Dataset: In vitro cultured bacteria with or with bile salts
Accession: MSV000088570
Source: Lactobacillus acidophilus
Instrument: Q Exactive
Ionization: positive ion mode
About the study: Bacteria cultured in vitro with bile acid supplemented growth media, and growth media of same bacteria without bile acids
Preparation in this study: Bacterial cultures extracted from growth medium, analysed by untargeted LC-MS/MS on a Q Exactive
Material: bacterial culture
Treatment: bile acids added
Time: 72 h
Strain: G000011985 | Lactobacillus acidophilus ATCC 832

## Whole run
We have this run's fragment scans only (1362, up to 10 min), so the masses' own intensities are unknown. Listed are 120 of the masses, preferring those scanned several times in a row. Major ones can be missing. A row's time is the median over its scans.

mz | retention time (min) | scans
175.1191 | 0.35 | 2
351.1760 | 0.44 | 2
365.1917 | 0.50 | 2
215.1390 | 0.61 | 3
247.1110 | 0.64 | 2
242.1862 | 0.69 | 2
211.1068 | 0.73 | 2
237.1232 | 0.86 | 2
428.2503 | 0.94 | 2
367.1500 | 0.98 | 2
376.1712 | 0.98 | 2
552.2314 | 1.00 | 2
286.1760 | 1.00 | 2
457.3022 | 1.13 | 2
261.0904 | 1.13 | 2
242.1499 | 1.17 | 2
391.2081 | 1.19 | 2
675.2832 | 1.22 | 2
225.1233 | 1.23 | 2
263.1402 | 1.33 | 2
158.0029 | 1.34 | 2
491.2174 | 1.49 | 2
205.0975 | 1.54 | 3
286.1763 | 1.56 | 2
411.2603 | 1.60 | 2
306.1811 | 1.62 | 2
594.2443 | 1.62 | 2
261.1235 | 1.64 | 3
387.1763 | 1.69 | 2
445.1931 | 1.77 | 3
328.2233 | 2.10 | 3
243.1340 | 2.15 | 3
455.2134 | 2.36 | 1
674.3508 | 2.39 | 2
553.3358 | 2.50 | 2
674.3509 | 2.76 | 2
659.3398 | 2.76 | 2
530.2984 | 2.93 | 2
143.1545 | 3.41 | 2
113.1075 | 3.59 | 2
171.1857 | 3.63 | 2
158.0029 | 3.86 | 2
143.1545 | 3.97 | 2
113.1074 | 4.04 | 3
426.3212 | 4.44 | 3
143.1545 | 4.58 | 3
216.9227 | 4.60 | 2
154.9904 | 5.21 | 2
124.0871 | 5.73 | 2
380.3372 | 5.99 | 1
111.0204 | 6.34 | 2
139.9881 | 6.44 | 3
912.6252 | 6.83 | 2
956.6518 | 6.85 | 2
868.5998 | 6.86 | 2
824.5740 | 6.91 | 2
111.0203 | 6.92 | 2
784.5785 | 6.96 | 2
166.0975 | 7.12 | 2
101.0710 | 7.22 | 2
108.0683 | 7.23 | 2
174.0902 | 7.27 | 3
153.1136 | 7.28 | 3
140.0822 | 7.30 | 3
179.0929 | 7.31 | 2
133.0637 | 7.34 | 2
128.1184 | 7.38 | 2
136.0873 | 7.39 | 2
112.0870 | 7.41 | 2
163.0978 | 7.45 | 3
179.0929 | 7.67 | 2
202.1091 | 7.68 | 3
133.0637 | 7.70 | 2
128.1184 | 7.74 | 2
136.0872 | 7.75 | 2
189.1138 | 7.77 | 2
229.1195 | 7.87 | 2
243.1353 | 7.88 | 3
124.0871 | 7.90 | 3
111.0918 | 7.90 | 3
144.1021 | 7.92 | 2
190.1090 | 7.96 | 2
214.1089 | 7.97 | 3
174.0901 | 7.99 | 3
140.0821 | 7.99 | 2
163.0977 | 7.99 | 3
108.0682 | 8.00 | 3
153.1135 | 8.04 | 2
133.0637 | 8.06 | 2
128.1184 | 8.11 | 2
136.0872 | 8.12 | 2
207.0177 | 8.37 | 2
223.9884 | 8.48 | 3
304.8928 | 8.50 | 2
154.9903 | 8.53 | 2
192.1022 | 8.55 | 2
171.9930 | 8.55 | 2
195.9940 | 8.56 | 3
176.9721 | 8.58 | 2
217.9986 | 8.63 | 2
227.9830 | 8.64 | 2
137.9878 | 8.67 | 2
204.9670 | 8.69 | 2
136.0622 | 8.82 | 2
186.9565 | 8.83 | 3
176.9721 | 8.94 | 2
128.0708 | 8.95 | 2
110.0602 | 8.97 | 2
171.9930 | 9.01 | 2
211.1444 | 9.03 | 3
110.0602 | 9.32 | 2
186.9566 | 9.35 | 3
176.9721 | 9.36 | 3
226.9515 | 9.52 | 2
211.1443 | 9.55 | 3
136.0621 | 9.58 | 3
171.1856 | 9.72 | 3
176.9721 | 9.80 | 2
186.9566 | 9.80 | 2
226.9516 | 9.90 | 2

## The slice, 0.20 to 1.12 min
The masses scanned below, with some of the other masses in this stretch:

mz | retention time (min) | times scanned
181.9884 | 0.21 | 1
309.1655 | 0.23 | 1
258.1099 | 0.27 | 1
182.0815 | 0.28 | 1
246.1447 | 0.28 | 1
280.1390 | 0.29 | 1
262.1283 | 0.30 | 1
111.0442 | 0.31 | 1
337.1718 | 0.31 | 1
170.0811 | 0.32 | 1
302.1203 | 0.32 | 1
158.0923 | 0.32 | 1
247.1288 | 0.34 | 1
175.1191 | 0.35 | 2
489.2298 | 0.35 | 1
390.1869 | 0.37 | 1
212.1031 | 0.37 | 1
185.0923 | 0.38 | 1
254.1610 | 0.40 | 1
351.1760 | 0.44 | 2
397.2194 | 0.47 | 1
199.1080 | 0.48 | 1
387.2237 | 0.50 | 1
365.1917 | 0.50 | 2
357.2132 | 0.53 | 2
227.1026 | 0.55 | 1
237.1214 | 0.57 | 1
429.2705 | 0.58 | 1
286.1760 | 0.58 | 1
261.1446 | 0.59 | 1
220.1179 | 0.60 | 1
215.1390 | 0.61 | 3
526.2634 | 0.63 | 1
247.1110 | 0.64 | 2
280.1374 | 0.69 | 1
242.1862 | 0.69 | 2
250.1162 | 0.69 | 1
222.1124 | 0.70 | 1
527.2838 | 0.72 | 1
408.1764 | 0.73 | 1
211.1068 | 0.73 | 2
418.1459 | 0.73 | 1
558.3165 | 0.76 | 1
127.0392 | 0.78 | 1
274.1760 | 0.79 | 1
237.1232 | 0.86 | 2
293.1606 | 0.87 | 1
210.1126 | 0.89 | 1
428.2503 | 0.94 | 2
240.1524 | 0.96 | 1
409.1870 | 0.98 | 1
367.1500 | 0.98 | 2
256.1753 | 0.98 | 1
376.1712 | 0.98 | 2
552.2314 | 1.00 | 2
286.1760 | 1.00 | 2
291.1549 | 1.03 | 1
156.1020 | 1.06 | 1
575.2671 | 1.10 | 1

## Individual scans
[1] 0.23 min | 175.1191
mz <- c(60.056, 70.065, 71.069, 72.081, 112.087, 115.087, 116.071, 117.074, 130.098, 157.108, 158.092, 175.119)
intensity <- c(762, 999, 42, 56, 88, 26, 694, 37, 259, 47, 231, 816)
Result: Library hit: Arginine; C6H14N4O2; [M+H]+; N=C(N)NCCCC(N)C(=O)O. Belongs to Organic acids and derivatives > Carboxylic acids and derivatives.
Annotated peaks:
- m/z 175.119 C6H15N4O2+ (precursor)
- m/z 158.092 C6H12N3O2+ (NH3 lost)
- m/z 157.108 C6H13N4O+ (H2O lost)
- m/z 130.098 C5H12N3O+ (CH3NO lost)
- m/z 116.071 C5H10NO2+ (*CCCC(N)C(=O)O)
- m/z 115.087 C5H11N2O+ (CH4N2O lost)
- m/z 112.087 C5H10N3+ (CH5NO2 lost)
- m/z 72.081 C4H10N+
- m/z 70.065 C4H8N+

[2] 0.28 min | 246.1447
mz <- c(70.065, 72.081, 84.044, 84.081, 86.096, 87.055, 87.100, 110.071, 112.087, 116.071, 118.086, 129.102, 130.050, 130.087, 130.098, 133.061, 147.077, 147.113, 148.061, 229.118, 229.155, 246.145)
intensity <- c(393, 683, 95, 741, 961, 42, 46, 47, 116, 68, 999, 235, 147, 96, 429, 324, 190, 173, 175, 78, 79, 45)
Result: Likely formula C10H19N3O4 ([M+H]+, ion C10H20N3O4+). Estimated probability 0.91. Class: Carboxylic acids and derivatives.
Annotated peaks:
- m/z 246.145 C10H20N3O4+ (precursor)
- m/z 229.118 C10H17N2O4+ (NH3 lost)
- m/z 148.061 C5H10NO4+ (C5H10N2 lost)
- m/z 147.113 C6H15N2O2+ (C4H5NO2 lost)
- m/z 147.077 C5H11N2O3+ (C5H9NO lost)
- m/z 133.061 C4H9N2O3+
- m/z 130.098 C5H12N3O+
- m/z 130.087 C6H12NO2+
- m/z 130.050 C5H8NO3+
- m/z 129.102 C6H13N2O+
- m/z 118.086 C5H12NO2+
- m/z 116.071 C5H10NO2+
- m/z 112.087 C5H10N3+
- m/z 110.071 C5H8N3+
- m/z 87.055 C3H7N2O+
- m/z 86.096 C5H12N+
- m/z 84.081 C5H10N+
- m/z 84.044 C4H6NO+
- m/z 72.081 C4H10N+
- m/z 70.065 C4H8N+

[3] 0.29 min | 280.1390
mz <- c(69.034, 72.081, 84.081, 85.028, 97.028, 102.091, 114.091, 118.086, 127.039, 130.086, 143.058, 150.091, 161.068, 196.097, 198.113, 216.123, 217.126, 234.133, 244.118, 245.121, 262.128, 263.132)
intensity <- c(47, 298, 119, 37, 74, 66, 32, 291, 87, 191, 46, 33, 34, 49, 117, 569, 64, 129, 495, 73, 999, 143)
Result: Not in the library, but it fragments like a known compound (CC(C)(C)C(N)C(=O)OCC(=O)C(O)C(O)C(O)CO) offset by -14.0157 = -CH2. Likely C11H21NO7, observed as [M+H]+. Treat the relationship as a lead only.
Annotated peaks:
- m/z 262.128 C11H20NO6+ (H2O lost)
- m/z 244.118 C11H18NO5+ (2 H2O lost)
- m/z 234.133 C10H20NO5+ (CH2O2 lost)
- m/z 216.123 C10H18NO4+ (CH2O2 + H2O lost)
- m/z 198.113 C10H16NO3+
- m/z 196.097 C10H14NO3+
- m/z 150.091 C9H12NO+
- m/z 130.086 C6H12NO2+
- m/z 118.086 C5H12NO2+
- m/z 114.091 C6H12NO+
- m/z 102.091 C5H12NO+
- m/z 97.028 C5H5O2+
- m/z 85.028 C4H5O2+
- m/z 84.081 C5H10N+
- m/z 72.081 C4H10N+

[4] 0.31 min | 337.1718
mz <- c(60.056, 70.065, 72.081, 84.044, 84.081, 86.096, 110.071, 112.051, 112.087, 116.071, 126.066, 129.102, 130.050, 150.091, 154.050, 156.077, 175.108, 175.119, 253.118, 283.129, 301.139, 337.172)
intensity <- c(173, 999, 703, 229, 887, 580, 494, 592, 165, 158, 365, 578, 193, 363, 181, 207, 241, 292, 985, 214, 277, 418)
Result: Composition C12H25N4O7+; not identified further. Another ion of the same compound would help confirm this. Estimated probability 0.93.
Annotated peaks:
- m/z 337.172 C12H25N4O7+ (precursor)
- m/z 175.119 C6H15N4O2+
- m/z 175.108 C7H15N2O3+
- m/z 156.077 C6H10N3O2+
- m/z 154.050 C7H8NO3+
- m/z 150.091 C9H12NO+
- m/z 130.050 C5H8NO3+
- m/z 129.102 C6H13N2O+
- m/z 126.066 C5H8N3O+
- m/z 116.071 C5H10NO2+
- m/z 112.087 C5H10N3+
- m/z 112.051 C4H6N3O+
- m/z 110.071 C5H8N3+
- m/z 86.096 C5H12N+
- m/z 84.081 C5H10N+
- m/z 84.044 C4H6NO+
- m/z 72.081 C4H10N+
- m/z 70.065 C4H8N+

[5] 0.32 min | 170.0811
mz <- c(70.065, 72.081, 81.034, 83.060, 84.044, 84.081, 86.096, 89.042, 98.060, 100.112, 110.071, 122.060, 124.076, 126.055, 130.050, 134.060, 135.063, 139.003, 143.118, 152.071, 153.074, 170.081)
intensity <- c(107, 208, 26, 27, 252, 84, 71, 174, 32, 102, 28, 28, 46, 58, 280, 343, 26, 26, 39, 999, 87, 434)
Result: Likely formula C8H11NO3 ([M+H]+, ion C8H12NO3+). Estimated probability 0.96.
Candidates for C8H11NO3 [M+H]+, with the chance of each:
- pyridoxine, Cc1ncc(CO)c(CO)c1O (0.36)
- not listed (0.64)
Annotated peaks:
- m/z 170.081 C8H12NO3+ (precursor)
- m/z 152.071 C8H10NO2+ (H2O lost)
- m/z 134.060 C8H8NO+ (2 H2O lost)
- m/z 130.050 C5H8NO3+ (C3H4 lost)
- m/z 126.055 C6H8NO2+ (C2H4O lost)
- m/z 124.076 C7H10NO+ (CH2O2 lost)
- m/z 86.096 C5H12N+ (C3O3 lost)
- m/z 84.081 C5H10N+ (C3H2O3 lost)
- m/z 84.044 C4H6NO+ (C4H6O2 lost)
- m/z 72.081 C4H10N+ (C4H2O3 lost)
- m/z 70.065 C4H8N+

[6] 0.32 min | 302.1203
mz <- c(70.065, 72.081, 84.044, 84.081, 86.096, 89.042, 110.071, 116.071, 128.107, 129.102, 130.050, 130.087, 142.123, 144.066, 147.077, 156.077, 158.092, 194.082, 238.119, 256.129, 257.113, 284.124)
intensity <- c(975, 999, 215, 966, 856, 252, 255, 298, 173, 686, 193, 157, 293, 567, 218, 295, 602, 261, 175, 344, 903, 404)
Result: Appears at about the same time as scan 3, and the two masses fit one molecule, C11H21NO7, as [M+H]+ there and [M+Na]+ here. The ion is then C11H21NNaO7+.
Annotated peaks:
- m/z 194.082 C10H12NO3+
- m/z 144.066 C6H10NO3+
- m/z 142.123 C8H16NO+
- m/z 130.087 C6H12NO2+
- m/z 130.050 C5H8NO3+
- m/z 128.107 C7H14NO+
- m/z 116.071 C5H10NO2+
- m/z 86.096 C5H12N+
- m/z 84.081 C5H10N+
- m/z 84.044 C4H6NO+
- m/z 72.081 C4H10N+
- m/z 70.065 C4H8N+

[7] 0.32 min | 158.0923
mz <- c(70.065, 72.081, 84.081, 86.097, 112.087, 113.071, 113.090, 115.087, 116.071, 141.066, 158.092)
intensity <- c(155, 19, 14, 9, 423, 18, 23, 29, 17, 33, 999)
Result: Elutes with scan 1, and the two masses fit one molecule, C6H14N4O2, as [M+H]+ there and [M+H-NH3]+ here. The ion is then C6H12N3O2+.
Annotated peaks:
- m/z 158.092 C6H12N3O2+ (precursor)
- m/z 141.066 C6H9N2O2+ (NH3 lost)
- m/z 116.071 C5H10NO2+ (CH2N2 lost)
- m/z 115.087 C5H11N2O+ (HNCO lost)
- m/z 113.071 C5H9N2O+ (CH3NO lost)
- m/z 112.087 C5H10N3+ (CH2O2 lost)
- m/z 72.081 C4H10N+ (C2H2N2O2 lost)
- m/z 70.065 C4H8N+ (C2H4N2O2 lost)

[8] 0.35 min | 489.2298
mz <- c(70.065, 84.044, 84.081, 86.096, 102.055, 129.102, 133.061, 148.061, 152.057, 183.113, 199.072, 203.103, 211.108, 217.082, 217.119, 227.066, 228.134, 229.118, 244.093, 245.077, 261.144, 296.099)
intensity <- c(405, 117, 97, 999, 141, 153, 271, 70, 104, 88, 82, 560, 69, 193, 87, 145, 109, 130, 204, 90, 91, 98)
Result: Best ion formula, uncertain: C19H33N6O9+. Estimated probability 0.72.
Annotated peaks:
- m/z 261.144 C11H21N2O5+
- m/z 245.077 C9H13N2O6+
- m/z 244.093 C9H14N3O5+
- m/z 229.118 C10H17N2O4+
- m/z 228.134 C10H18N3O3+
- m/z 227.066 C9H11N2O5+
- m/z 217.119 C9H17N2O4+
- m/z 217.082 C8H13N2O5+
- m/z 211.108 C10H15N2O3+
- m/z 203.103 C8H15N2O4+
- m/z 199.072 C8H11N2O4+
- m/z 183.113 C9H15N2O2+
- m/z 152.057 C5H6N5O+
- m/z 148.061 C5H10NO4+
- m/z 133.061 C4H9N2O3+
- m/z 129.102 C6H13N2O+
- m/z 102.055 C4H8NO2+
- m/z 86.096 C5H12N+
- m/z 84.081 C5H10N+
- m/z 84.044 C4H6NO+
- m/z 70.065 C4H8N+

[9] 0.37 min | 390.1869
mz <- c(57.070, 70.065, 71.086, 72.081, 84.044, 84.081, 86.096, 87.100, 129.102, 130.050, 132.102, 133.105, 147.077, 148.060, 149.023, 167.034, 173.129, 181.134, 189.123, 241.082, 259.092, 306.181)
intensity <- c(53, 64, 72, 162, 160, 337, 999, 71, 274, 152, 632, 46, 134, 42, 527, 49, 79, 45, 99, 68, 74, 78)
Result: Likely formula C16H27N3O8 ([M+H]+, ion C16H28N3O8+). Estimated probability 0.92.
Annotated peaks:
- m/z 259.092 C10H15N2O6+
- m/z 241.082 C10H13N2O5+
- m/z 189.123 C8H17N2O3+
- m/z 181.134 C10H17N2O+
- m/z 173.129 C8H17N2O2+
- m/z 167.034 C8H7O4+
- m/z 149.023 C8H5O3+
- m/z 148.060 C5H10NO4+
- m/z 147.077 C5H11N2O3+
- m/z 132.102 C6H14NO2+
- m/z 130.050 C5H8NO3+
- m/z 129.102 C6H13N2O+
- m/z 86.096 C5H12N+
- m/z 84.081 C5H10N+
- m/z 84.044 C4H6NO+
- m/z 72.081 C4H10N+
- m/z 71.086 C5H11+
- m/z 70.065 C4H8N+
- m/z 57.070 C4H9+

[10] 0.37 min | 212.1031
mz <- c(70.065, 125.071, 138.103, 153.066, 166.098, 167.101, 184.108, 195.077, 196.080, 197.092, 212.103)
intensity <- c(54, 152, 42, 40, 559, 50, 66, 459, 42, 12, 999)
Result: Composition C9H14N3O3+; not identified further. Estimated probability 1.00. Class: Carboxylic acids and derivatives.
Annotated peaks:
- m/z 212.103 C9H14N3O3+ (precursor)
- m/z 195.077 C9H11N2O3+ (NH3 lost)
- m/z 184.108 C8H14N3O2+ (CO lost)
- m/z 166.098 C8H12N3O+ (CH2O2 lost)
- m/z 153.066 C7H9N2O2+ (C2H5NO lost)
- m/z 138.103 C7H12N3+ (C2H2O3 lost)
- m/z 125.071 C6H9N2O+ (C3H5NO2 lost)
- m/z 70.065 C4H8N+

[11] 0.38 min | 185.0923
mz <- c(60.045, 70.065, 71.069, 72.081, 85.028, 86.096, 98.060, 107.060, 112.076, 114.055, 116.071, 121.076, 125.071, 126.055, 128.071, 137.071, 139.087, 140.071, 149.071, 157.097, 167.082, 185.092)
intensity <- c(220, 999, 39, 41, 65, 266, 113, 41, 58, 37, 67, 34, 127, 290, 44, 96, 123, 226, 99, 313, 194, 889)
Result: Composition C8H13N2O3+; not identified further. Estimated probability 0.98.
Candidates for C8H12N2O3 [M+H]+, with the chance of each:
- O=C1NC(CO)C(=O)N2CCCC12 (0.33)
- not listed (0.67)
Annotated peaks:
- m/z 185.092 C8H13N2O3+ (precursor)
- m/z 167.082 C8H11N2O2+ (H2O lost)
- m/z 157.097 C7H13N2O2+ (CO lost)
- m/z 149.071 C8H9N2O+ (2 H2O lost)
- m/z 140.071 C7H10NO2+ (CH3NO lost)
- m/z 139.087 C7H11N2O+ (CH2O2 lost)
- m/z 137.071 C7H9N2O+ (CH4O2 lost)
- m/z 128.071 C6H10NO2+ (C2H3NO lost)
- m/z 126.055 C6H8NO2+ (C2H5NO lost)
- m/z 125.071 C6H9N2O+ (C2H4O2 lost)
- m/z 116.071 C5H10NO2+ (C3H3NO lost)
- m/z 112.076 C6H10NO+ (C2H3NO2 lost)
- m/z 107.060 C6H7N2+ (C2H6O3 lost)
- m/z 98.060 C5H8NO+ (C3H5NO2 lost)
- m/z 86.096 C5H12N+ (C3HNO3 lost)
- m/z 85.028 C4H5O2+
- m/z 72.081 C4H10N+
- m/z 70.065 C4H8N+
- m/z 60.045 C2H6NO+

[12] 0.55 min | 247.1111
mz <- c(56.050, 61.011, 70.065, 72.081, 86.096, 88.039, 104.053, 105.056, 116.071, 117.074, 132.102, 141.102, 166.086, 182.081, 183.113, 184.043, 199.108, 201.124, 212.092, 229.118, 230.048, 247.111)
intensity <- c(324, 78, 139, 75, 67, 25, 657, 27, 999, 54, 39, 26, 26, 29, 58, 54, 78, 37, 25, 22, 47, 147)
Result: [M+H]+ of C10H18N2O3S; probably Methionylproline, CSCCC(N)C(=O)N1CCCC1C(=O)O or a near isomer. Estimated probability 0.75. Class: Carboxylic acids and derivatives.
Annotated peaks:
- m/z 247.111 C10H19N2O3S+ (precursor)
- m/z 199.108 C9H15N2O3+ (CH4S lost)
- m/z 184.043 C8H10NO2S+
- m/z 183.113 C9H15N2O2+ (CH4OS lost)
- m/z 116.071 C5H10NO2+
- m/z 104.053 C4H10NS+
- m/z 86.096 C5H12N+
- m/z 72.081 C4H10N+
- m/z 70.065 C4H8N+
- m/z 61.011 C2H5S+
- m/z 56.050 C3H6N+

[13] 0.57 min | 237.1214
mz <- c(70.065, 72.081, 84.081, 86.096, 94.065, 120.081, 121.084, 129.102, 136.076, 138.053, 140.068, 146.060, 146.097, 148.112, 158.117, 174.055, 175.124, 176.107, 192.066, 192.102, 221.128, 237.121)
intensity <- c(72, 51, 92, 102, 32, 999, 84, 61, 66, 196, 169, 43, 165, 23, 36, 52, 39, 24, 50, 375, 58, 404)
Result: Tentatively Valylproline, CC(C)C(N)C(=O)N1CCCC1C(=O)O or a related isomer (C10H18N2O3, [M+Na]+). Estimated probability 0.64. Class: Carboxylic acids and derivatives. Another ion of the same compound would help confirm this.
Annotated peaks:
- m/z 237.121 C10H18N2NaO3+ (precursor)
- m/z 146.097 C10H12N+
- m/z 146.060 C9H8NO+
- m/z 140.068 C5H11NNaO2+ (C5H7NO lost)
- m/z 138.053 C5H9NNaO2+ (C5H9NO lost)
- m/z 136.076 C8H10NO+
- m/z 129.102 C6H13N2O+
- m/z 120.081 C8H10N+
- m/z 86.096 C5H12N+
- m/z 84.081 C5H10N+
- m/z 72.081 C4H10N+
- m/z 70.065 C4H8N+

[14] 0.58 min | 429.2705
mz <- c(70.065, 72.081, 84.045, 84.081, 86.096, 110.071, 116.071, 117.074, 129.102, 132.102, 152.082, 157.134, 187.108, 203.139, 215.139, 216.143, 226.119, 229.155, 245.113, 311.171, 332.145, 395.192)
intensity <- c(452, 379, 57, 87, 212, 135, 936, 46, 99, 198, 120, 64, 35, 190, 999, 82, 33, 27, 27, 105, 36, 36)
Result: Comes out with scan 13, and the two masses fit one molecule, C10H18N2O3, as [M+Na]+ there and [2M+H]+ here. The ion is then C20H37N4O6+.
Annotated peaks:
- m/z 311.171 C14H23N4O4+
- m/z 215.139 C10H19N2O3+
- m/z 203.139 C9H19N2O3+
- m/z 157.134 C8H17N2O+
- m/z 152.082 C7H10N3O+
- m/z 132.102 C6H14NO2+
- m/z 129.102 C6H13N2O+
- m/z 116.071 C5H10NO2+
- m/z 110.071 C5H8N3+
- m/z 86.096 C5H12N+
- m/z 84.081 C5H10N+
- m/z 84.045 C4H6NO+
- m/z 72.081 C4H10N+
- m/z 70.065 C4H8N+

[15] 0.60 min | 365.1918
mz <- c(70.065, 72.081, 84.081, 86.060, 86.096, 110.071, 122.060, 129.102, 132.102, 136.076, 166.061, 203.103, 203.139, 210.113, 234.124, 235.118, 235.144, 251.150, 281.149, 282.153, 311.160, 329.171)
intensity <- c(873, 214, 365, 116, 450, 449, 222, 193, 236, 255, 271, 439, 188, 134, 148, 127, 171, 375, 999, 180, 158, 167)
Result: Best ion formula, uncertain: C15H29N2O8+. Estimated probability 0.52.
Annotated peaks:
- m/z 329.171 C15H25N2O6+ (2 H2O lost)
- m/z 311.160 C15H23N2O5+ (3 H2O lost)
- m/z 281.149 C14H21N2O4+
- m/z 251.150 C11H23O6+
- m/z 235.144 C13H19N2O2+
- m/z 235.118 C10H19O6+
- m/z 203.139 C9H19N2O3+
- m/z 203.103 C8H15N2O4+
- m/z 136.076 C8H10NO+
- m/z 132.102 C6H14NO2+
- m/z 129.102 C6H13N2O+
- m/z 122.060 C7H8NO+
- m/z 86.096 C5H12N+
- m/z 86.060 C4H8NO+
- m/z 84.081 C5H10N+
- m/z 72.081 C4H10N+
- m/z 70.065 C4H8N+

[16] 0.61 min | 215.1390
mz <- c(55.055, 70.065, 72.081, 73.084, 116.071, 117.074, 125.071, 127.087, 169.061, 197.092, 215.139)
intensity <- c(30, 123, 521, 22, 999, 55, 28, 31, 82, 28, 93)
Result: Elutes with scan 13, and together they fit one molecule, C10H18N2O3, as [M+Na]+ there and [M+H]+ here. Putatively Valylproline (C10H18N2O3, [M+H]+): CC(C)C(N)C(=O)N1CCCC1C(=O)O. Belongs to Organic acids and derivatives > Carboxylic acids and derivatives.
Annotated peaks:
- m/z 215.139 C10H19N2O3+ (precursor)
- m/z 127.087 C6H11N2O+ (C4H8O2 lost)
- m/z 125.071 C6H9N2O+ (C4H10O2 lost)
- m/z 116.071 C5H10NO2+ (*N1CCCC1C(=O)O)
- m/z 72.081 C4H10N+ valine immonium
- m/z 70.065 C4H8N+ pyrrolinium (proline/pyrrolidine immonium)
- m/z 55.055 C4H7+

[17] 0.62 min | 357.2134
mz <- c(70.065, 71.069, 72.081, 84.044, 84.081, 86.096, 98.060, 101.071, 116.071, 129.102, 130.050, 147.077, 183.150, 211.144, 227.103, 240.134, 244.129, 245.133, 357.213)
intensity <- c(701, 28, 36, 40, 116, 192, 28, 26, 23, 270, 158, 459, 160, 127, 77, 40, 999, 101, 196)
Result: Tentatively Ile-Pro-Gln, CCC(C)C(N)C(=O)N1CCCC1C(=O)NC(CCC(N)=O)C(=O)O or a related isomer (C16H28N4O5, [M+H]+). Estimated probability 0.53.
Candidates for C16H28N4O5 [M+H]+, with the chance of each:
- Ile-Pro-Gln, CCC(C)C(N)C(=O)N1CCCC1C(=O)NC(CCC(N)=O)C(=O)O (0.38)
- Leu-Pro-Gln, CC(C)CC(N)C(=O)N1CCCC1C(=O)NC(CCC(N)=O)C(=O)O (0.20)
- not listed (0.42)
Annotated peaks:
- m/z 357.213 C16H29N4O5+ (precursor)
- m/z 244.129 C10H18N3O4+
- m/z 240.134 C11H18N3O3+
- m/z 227.103 C10H15N2O4+
- m/z 211.144 C11H19N2O2+
- m/z 183.150 C10H19N2O+
- m/z 147.077 C5H11N2O3+
- m/z 130.050 C5H8NO3+
- m/z 129.102 C6H13N2O+
- m/z 86.096 C5H12N+
- m/z 84.081 C5H10N+
- m/z 70.065 C4H8N+

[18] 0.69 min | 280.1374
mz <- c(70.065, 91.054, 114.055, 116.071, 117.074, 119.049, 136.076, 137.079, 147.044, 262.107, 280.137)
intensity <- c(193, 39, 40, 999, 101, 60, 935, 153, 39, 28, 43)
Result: Likely formula C14H18N2O4 ([M+H]+, ion C14H19N2O4+). Estimated probability 0.90. Class: Carboxylic acids and derivatives. What was isolated is the M+1 isotope of that ion.

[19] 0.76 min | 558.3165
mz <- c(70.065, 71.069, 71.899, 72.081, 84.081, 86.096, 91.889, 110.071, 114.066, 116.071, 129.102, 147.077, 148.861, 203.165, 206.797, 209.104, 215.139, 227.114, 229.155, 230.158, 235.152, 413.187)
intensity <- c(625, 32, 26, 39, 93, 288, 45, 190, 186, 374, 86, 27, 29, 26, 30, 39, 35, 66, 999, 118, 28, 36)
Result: By mass alone: 129.102 C6H13N2O+, 116.071 C5H10NO2+, 114.066 C4H8N3O+, 110.071 C5H8N3+, 86.096 C5H12N+, 84.081 C5H10N+, 70.065 C4H8N+.

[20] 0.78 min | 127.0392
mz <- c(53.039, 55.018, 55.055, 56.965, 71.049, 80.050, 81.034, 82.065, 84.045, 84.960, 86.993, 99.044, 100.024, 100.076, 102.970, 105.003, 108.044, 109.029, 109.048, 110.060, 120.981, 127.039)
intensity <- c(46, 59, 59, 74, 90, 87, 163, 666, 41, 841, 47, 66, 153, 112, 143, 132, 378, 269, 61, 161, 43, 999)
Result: Composition C6H7O3+; not identified further. This scan alone may not settle the call. Much of the strong signal is not assigned to this ion.

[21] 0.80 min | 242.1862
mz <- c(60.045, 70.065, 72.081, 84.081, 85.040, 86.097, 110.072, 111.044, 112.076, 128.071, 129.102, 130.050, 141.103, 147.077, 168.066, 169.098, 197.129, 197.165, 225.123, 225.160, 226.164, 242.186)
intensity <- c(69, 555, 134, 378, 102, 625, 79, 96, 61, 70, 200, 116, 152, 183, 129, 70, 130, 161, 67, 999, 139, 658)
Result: Best ion formula, uncertain: C12H24N3O2+. Estimated probability 0.66.
Annotated peaks:
- m/z 242.186 C12H24N3O2+ (precursor)
- m/z 225.160 C12H21N2O2+ (NH3 lost)
- m/z 197.165 C11H21N2O+ (CH3NO lost)
- m/z 197.129 C10H17N2O2+ (C2H7N lost)
- m/z 169.098 C8H13N2O2+ (C4H11N lost)
- m/z 141.103 C7H13N2O+
- m/z 129.102 C6H13N2O+
- m/z 128.071 C6H10NO2+
- m/z 112.076 C6H10NO+
- m/z 111.044 C6H7O2+
- m/z 110.072 C5H8N3+
- m/z 86.097 C5H12N+
- m/z 85.040 C3H5N2O+
- m/z 84.081 C5H10N+
- m/z 72.081 C4H10N+
- m/z 70.065 C4H8N+
- m/z 60.045 C2H6NO+

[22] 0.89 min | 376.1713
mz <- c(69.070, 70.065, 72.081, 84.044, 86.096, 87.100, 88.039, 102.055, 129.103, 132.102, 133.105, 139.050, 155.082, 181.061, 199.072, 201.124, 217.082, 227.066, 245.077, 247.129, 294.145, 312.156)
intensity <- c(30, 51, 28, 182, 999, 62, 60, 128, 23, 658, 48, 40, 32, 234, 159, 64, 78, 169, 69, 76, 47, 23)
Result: Tentatively Glu-Asp-Ile, CCC(C)C(NC(=O)C(CC(=O)O)NC(=O)C(N)CCC(=O)O)C(=O)O or a related isomer (C15H25N3O8, [M+H]+). Estimated probability 0.52. Class: Polypeptides.
Candidates for C15H25N3O8 [M+H]+, with the chance of each:
- Glu-Asp-Ile, CCC(C)C(NC(=O)C(CC(=O)O)NC(=O)C(N)CCC(=O)O)C(=O)O (0.28)
- Glu-Asp-Leu, CC(C)CC(NC(=O)C(CC(=O)O)NC(=O)C(N)CCC(=O)O)C(=O)O (0.05)
- not listed (0.67)
Annotated peaks:
- m/z 294.145 C14H20N3O4+
- m/z 247.129 C10H19N2O5+
- m/z 245.077 C9H13N2O6+
- m/z 227.066 C9H11N2O5+
- m/z 217.082 C8H13N2O5+
- m/z 201.124 C9H17N2O3+
- m/z 199.072 C8H11N2O4+
- m/z 181.061 C8H9N2O3+
- m/z 139.050 C6H7N2O2+
- m/z 132.102 C6H14NO2+
- m/z 102.055 C4H8NO2+
- m/z 88.039 C3H6NO2+
- m/z 86.096 C5H12N+
- m/z 84.044 C4H6NO+
- m/z 70.065 C4H8N+

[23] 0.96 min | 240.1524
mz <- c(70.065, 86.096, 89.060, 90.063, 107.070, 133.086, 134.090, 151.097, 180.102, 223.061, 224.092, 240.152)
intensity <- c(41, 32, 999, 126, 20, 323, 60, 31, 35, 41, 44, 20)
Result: No confident match or formula.

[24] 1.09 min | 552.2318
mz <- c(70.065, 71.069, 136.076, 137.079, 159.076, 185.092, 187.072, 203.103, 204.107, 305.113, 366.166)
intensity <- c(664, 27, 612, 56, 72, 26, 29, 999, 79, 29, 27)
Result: Tentatively CC(NC(=O)C(N)CC(=O)O)C(=O)NC(Cc1ccc(O)cc1)C(=O)N1CCCC1C(=O)NC(CO)C(=O)O or a related isomer (C24H33N5O10, [M+H]+). Estimated probability 0.52. Class: Polypeptides.
Candidates for C24H33N5O10 [M+H]+, with the chance of each:
- CC(NC(=O)C(N)CC(=O)O)C(=O)NC(Cc1ccc(O)cc1)C(=O)N1CCCC1C(=O)NC(CO)C(=O)O (0.24)
- NCC(=O)NC(CCC(=O)O)C(=O)NC(Cc1ccc(O)cc1)C(=O)N1CCCC1C(=O)NC(CO)C(=O)O (in silico) (0.03)
- not listed (0.73)
Annotated peaks:
- m/z 203.103 C8H15N2O4+
- m/z 159.076 C6H11N2O3+
- m/z 136.076 C8H10NO+
- m/z 70.065 C4H8N+

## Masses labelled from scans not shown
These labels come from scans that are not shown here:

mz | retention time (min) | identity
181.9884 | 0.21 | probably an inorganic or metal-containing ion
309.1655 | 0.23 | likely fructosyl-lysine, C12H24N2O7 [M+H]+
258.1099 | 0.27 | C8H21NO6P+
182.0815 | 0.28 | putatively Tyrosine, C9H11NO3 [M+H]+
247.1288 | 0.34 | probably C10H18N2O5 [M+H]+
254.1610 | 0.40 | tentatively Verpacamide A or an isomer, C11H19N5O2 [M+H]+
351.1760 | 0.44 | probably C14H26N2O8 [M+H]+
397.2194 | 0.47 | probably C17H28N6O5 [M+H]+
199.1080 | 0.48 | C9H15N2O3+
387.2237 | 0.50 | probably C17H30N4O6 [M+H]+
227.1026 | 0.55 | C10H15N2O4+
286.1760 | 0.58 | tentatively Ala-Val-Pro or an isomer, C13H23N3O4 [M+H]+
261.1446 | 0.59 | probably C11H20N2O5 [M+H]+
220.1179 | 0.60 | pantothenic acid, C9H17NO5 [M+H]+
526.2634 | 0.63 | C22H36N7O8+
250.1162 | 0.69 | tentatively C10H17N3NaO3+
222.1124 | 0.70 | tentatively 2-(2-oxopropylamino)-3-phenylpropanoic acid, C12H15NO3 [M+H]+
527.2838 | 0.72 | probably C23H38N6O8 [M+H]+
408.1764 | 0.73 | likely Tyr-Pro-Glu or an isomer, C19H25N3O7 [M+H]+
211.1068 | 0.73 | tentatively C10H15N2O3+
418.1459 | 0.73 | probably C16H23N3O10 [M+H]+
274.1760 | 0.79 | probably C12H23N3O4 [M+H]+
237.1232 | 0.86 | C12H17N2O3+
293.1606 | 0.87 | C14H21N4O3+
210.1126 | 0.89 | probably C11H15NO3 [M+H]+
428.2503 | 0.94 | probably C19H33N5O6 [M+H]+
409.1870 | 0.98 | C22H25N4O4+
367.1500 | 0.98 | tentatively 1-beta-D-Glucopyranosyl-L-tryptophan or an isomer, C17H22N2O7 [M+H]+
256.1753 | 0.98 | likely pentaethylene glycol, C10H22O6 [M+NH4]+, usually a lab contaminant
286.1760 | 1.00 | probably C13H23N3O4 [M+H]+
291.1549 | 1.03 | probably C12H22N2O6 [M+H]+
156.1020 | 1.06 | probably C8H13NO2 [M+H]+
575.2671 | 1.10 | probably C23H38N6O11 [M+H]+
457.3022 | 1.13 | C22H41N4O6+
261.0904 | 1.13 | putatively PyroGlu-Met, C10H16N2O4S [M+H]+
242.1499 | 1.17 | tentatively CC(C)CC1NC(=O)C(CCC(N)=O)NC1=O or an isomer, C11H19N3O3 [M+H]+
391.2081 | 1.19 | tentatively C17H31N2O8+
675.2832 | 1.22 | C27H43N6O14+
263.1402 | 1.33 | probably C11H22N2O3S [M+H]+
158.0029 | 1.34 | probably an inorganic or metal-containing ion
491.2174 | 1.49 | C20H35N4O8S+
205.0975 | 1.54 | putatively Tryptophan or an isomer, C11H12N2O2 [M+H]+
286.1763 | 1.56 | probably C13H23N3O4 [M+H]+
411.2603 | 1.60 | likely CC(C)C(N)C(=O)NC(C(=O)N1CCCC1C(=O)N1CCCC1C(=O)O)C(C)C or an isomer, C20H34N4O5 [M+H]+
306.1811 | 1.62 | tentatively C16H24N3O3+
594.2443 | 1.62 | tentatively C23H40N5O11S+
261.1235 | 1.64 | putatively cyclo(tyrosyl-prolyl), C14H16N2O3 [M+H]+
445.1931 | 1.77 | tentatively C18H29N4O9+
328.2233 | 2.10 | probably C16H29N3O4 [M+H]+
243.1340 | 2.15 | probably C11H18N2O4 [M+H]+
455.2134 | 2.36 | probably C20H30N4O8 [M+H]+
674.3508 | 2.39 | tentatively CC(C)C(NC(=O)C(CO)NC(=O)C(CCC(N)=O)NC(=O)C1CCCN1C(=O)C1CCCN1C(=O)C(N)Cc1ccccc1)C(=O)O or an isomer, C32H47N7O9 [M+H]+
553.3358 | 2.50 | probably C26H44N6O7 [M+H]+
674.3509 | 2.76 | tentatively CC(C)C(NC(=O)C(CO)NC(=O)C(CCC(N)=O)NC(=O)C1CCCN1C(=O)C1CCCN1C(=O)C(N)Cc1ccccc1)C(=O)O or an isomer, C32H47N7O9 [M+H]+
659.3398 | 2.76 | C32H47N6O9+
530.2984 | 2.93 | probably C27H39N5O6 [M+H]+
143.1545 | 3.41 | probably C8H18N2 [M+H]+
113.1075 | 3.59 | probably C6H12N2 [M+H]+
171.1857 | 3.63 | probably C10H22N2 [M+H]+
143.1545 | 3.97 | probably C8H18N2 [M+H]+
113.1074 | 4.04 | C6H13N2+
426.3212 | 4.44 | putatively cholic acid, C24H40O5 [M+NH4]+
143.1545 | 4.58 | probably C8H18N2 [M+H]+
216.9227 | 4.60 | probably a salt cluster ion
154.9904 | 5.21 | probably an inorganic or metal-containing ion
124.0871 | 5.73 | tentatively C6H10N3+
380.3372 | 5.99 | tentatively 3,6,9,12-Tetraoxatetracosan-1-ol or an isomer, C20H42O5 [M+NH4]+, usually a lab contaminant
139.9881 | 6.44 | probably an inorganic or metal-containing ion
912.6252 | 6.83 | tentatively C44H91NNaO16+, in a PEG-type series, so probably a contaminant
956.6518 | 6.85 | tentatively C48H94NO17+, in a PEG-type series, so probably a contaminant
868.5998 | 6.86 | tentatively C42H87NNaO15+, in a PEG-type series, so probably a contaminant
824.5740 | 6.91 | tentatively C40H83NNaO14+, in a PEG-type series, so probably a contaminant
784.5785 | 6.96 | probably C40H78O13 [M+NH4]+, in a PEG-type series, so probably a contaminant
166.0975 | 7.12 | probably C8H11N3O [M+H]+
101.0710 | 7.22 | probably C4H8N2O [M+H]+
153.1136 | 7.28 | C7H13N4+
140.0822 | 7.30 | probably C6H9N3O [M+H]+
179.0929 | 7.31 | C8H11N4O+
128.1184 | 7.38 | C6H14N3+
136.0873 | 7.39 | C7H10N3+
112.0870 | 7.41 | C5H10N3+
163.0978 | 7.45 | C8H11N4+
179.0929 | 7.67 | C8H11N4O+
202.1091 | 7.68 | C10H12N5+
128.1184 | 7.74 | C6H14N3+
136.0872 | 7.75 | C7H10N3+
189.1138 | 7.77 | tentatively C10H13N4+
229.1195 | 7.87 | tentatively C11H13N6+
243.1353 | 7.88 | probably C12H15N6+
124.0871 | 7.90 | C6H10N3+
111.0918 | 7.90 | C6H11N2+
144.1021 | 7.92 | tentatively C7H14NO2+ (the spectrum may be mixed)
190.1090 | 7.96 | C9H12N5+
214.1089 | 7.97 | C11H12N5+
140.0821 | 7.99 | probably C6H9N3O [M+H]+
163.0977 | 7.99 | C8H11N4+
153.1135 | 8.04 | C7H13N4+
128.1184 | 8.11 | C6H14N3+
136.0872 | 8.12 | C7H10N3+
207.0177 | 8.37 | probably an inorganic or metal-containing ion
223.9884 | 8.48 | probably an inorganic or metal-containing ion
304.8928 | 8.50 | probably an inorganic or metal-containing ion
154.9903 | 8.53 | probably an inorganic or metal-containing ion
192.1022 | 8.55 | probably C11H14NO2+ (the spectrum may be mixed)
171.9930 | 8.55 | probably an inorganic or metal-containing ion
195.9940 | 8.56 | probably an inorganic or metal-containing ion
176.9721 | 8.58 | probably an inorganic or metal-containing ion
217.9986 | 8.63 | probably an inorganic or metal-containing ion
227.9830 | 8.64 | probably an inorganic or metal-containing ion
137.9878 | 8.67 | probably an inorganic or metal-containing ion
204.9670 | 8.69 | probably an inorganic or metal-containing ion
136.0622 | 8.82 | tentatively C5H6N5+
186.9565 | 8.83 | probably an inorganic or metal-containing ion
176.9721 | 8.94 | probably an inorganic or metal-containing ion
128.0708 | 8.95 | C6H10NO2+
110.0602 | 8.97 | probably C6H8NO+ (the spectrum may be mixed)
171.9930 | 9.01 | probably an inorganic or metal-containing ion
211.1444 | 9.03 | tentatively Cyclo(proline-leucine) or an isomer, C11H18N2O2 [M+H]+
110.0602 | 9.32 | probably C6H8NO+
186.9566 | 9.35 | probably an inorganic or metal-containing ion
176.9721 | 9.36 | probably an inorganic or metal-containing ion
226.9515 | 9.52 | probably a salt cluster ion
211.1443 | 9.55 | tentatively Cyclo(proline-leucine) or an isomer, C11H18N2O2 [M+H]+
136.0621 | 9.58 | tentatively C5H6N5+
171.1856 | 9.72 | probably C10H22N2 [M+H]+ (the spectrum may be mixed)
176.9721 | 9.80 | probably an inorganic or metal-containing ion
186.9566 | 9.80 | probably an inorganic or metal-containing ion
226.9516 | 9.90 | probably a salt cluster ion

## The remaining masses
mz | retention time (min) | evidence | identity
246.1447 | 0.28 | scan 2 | probably C10H19N3O4 [M+H]+
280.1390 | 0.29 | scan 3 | probably C11H21NO7 [M+H]+
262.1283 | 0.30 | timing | probably [M+H-H2O]+ of the molecule that gives 280.1390 (C11H21NO7)
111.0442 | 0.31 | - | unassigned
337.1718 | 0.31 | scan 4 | probably C12H25N4O7+
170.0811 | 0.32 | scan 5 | probably C8H11NO3 [M+H]+
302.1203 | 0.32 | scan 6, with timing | probably [M+Na]+ of the molecule that gives 280.1390 (C11H21NO7)
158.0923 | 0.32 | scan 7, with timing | probably [M+H-NH3]+ of the molecule that gives 175.1191 (putatively Arginine)
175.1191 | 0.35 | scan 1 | putatively Arginine, C6H14N4O2 [M+H]+
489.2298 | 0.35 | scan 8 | tentatively C19H33N6O9+
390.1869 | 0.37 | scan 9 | probably C16H27N3O8 [M+H]+
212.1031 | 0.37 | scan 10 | C9H14N3O3+
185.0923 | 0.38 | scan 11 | C8H13N2O3+
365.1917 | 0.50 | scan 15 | tentatively C15H29N2O8+
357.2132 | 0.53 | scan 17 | tentatively Ile-Pro-Gln or an isomer, C16H28N4O5 [M+H]+
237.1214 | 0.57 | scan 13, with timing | probably [M+Na]+ of the molecule that gives 215.1390 (putatively Valylproline)
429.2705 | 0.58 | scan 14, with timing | probably [2M+H]+ of the molecule that gives 215.1390 (putatively Valylproline)
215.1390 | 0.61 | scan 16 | putatively Valylproline, C10H18N2O3 [M+H]+
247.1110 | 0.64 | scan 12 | likely Methionylproline or an isomer, C10H18N2O3S [M+H]+
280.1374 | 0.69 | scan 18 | perhaps an isotope peak of C14H19N2O4+
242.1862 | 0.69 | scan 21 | tentatively C12H24N3O2+
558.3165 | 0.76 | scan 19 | unassigned
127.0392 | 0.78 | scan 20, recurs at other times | probably C6H7O3+ (the spectrum may be mixed) (perhaps background, or a peak's tail)
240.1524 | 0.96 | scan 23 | unassigned
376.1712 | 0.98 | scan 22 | tentatively Glu-Asp-Ile or an isomer, C15H25N3O8 [M+H]+
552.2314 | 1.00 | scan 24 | tentatively CC(NC(=O)C(N)CC(=O)O)C(=O)NC(Cc1ccc(O)cc1)C(=O)N1CCCC1C(=O)NC(CO)C(=O)O or an isomer, C24H33N5O10 [M+H]+
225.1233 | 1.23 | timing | probably [M+H-NH3]+ of the molecule that gives 242.1499 (tentatively CC(C)CC1NC(=O)C(CCC(N)=O)NC1=O or an isomer)
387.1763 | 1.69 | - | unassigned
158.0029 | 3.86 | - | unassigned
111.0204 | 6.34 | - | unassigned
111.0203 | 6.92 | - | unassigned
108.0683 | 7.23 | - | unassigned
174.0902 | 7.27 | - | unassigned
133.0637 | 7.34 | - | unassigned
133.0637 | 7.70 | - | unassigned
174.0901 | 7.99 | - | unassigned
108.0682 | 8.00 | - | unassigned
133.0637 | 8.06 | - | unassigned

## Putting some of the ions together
- At 0.29 min, 3 masses probably come from one molecule, C11H21NO7: 280.1390 [M+H]+, 302.1203 [M+Na]+ and 262.1283 [M+H-H2O]+.
- At 0.35 min, 2 masses probably come from one molecule, putatively Arginine (C6H14N4O2): 175.1191 [M+H]+ and 158.0923 [M+H-NH3]+.
- At 0.61 min, 3 masses probably come from one molecule, putatively Valylproline (C10H18N2O3): 215.1390 [M+H]+, 237.1214 [M+Na]+ and 429.2705 [2M+H]+.
- At 1.17 min, 2 masses probably come from one molecule, tentatively CC(C)CC1NC(=O)C(CCC(N)=O)NC1=O or an isomer (C11H19N3O3): 242.1499 [M+H]+ and 225.1233 [M+H-NH3]+.